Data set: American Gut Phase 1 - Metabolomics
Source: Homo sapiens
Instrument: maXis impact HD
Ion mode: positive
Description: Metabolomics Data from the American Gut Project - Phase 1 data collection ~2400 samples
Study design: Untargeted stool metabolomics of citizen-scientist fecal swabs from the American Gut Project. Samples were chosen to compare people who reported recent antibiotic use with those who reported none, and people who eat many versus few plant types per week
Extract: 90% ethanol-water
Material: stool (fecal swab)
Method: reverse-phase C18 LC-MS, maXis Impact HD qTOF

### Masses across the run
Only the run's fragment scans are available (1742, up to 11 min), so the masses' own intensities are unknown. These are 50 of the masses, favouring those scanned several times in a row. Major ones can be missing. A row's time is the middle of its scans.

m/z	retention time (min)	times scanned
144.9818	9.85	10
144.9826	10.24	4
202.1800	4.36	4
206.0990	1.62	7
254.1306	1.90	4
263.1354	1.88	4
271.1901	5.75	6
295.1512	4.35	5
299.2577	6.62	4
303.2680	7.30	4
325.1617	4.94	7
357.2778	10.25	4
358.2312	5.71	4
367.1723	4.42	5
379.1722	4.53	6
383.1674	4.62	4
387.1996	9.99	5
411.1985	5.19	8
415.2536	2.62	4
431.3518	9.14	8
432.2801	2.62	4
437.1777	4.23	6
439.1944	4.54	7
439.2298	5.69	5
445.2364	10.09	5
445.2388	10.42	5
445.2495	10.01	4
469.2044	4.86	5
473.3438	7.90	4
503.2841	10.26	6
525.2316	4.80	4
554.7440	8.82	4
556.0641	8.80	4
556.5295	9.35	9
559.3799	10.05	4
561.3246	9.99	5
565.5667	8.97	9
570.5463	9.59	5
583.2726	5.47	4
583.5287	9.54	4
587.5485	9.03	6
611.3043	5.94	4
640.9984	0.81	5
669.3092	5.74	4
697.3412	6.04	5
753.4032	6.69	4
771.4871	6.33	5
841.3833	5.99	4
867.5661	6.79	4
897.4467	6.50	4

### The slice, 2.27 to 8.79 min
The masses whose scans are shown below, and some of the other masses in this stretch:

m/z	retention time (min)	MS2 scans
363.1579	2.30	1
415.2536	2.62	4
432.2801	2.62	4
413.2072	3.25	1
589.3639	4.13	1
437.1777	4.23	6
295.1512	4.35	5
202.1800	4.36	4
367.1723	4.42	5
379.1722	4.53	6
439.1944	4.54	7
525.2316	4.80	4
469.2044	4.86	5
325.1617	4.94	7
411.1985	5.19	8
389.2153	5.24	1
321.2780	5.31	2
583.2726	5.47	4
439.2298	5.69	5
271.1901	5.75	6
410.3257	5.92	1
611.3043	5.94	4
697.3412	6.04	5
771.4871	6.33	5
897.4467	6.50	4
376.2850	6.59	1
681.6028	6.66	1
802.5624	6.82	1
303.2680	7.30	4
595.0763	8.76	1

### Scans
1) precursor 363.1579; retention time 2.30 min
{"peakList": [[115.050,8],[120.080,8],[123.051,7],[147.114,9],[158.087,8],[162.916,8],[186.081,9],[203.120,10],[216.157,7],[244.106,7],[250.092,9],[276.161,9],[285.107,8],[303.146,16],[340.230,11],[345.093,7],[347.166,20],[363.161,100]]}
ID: Fragments with one fitting formula: 120.080 C8H10N+, 115.050 C4H7N2O2+. Possible markers: 120.080 (phenylalanine immonium). Formula: undetermined. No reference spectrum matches.

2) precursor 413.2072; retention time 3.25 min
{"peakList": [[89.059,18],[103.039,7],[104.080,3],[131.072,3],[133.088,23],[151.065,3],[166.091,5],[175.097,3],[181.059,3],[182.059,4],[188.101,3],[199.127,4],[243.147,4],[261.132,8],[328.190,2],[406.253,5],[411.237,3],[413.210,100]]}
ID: Fragments with one fitting formula: 103.039 C4H7O3+, 89.059 C4H9O2+. Possible markers: 89.059 (polyethylene glycol unit). Formula: undetermined. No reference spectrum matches.

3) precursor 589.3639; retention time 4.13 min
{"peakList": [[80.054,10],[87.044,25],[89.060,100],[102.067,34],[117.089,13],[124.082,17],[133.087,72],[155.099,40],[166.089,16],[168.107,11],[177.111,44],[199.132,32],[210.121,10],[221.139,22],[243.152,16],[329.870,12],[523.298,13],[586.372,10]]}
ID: Tentative composition C24H53N4O12+. (p = 0.58).
Ranked candidates for C24H49N3O12 [M+NH4]+: 48% [N-]=[N+]=NCCOCCOCCOCCOCCOCCOCCOCCOCCOCCOCCOCCO; 52% something else
Assigned peaks: 87.044: C4H7O2+; 89.060: C4H9O2+; 177.111: C8H17O4+; 199.132: C11H19O3+; 523.298: C22H43N4O10+

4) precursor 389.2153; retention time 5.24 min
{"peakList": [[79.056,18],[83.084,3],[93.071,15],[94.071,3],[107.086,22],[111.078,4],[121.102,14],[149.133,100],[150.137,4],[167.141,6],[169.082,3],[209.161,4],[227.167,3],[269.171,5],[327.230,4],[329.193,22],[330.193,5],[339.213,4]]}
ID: Tentative composition C19H33O8+. This ion alone may not settle the call. (p = 0.50).
Assigned peaks: 149.133: C11H17+; 329.193: C17H29O6+ loss of C2H4O2

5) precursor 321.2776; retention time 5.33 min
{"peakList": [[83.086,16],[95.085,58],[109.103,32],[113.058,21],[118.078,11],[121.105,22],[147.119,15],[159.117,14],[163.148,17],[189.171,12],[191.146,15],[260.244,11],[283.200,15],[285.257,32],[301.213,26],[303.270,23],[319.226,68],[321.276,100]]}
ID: Composition C21H37O2+; not identified further.

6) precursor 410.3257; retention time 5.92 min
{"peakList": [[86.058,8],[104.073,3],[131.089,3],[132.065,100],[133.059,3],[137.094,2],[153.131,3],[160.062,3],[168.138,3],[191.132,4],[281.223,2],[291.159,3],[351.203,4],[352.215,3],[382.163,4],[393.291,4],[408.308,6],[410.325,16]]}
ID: C24H44NO4+; most likely C24H43NO4 as [M+H]+. No structure assigned. A better scan would help confirm this. (p = 0.75).
Assigned peaks: 132.065: C5H10NO3+; 410.325: C24H44NO4+ (precursor)

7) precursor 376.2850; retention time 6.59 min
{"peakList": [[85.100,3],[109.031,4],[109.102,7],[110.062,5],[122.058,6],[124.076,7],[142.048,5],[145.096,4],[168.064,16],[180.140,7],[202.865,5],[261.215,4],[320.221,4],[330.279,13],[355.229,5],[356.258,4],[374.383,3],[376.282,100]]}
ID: Tentative composition C23H38NO3+.

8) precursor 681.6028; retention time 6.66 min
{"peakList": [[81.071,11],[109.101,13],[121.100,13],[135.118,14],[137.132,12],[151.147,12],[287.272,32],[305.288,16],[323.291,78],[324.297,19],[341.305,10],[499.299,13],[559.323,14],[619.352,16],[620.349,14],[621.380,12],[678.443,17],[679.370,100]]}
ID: Tentative composition C42H81O6+. Some main peaks are unassigned, so the spectrum may be mixed.

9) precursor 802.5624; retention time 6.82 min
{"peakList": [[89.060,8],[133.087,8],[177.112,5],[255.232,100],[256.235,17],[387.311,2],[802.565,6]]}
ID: Fragments with one fitting formula: 89.060 C4H9O2+. Formula: undetermined. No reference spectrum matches.

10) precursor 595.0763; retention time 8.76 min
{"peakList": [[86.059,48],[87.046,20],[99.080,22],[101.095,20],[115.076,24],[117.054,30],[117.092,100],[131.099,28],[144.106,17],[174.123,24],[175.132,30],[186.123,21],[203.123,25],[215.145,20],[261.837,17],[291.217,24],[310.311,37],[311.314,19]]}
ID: Fragments with one fitting formula: 117.054 C5H9O3+, 115.076 C6H11O2+, 86.059 C4H8NO+. Formula: undetermined. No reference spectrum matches.

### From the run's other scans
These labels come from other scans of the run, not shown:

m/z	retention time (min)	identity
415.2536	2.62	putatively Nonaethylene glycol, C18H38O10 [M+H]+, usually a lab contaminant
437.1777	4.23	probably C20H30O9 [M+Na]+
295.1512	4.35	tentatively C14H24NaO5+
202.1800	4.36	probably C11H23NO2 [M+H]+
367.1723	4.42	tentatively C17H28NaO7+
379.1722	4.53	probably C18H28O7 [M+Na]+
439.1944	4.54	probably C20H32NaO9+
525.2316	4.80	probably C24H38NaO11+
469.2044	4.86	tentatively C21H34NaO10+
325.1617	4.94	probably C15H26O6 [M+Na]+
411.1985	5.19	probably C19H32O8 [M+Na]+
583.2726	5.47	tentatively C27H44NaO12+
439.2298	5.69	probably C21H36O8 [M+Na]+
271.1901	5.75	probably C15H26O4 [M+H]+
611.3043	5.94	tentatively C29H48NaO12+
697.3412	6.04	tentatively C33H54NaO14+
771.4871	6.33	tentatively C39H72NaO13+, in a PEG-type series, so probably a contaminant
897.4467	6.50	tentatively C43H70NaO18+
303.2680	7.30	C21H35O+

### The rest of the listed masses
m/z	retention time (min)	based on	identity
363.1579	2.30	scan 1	unknown
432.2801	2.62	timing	probably [M+NH4]+ of the molecule that gives 415.2536 (putatively Nonaethylene glycol), usually a lab contaminant
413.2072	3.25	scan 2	unknown
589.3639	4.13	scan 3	tentatively C24H53N4O12+
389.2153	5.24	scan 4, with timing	probably [M+H]+ of the molecule that gives 411.1985 (C19H32O8)
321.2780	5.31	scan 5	probably C21H37O2+
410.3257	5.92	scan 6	probably C24H43NO4 [M+H]+
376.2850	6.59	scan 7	tentatively C23H38NO3+
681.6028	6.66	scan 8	tentatively C42H81O6+ (the spectrum may be mixed)
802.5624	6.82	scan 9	unknown
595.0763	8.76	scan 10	unknown

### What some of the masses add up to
- At 2.62 min, 2 masses probably come from one molecule, putatively Nonaethylene glycol (C18H38O10), usually a lab contaminant: 415.2536 [M+H]+ and 432.2801 [M+NH4]+.
- At 5.19 min, 2 masses probably come from one molecule, C19H32O8: 411.1985 [M+Na]+ and 389.2153 [M+H]+.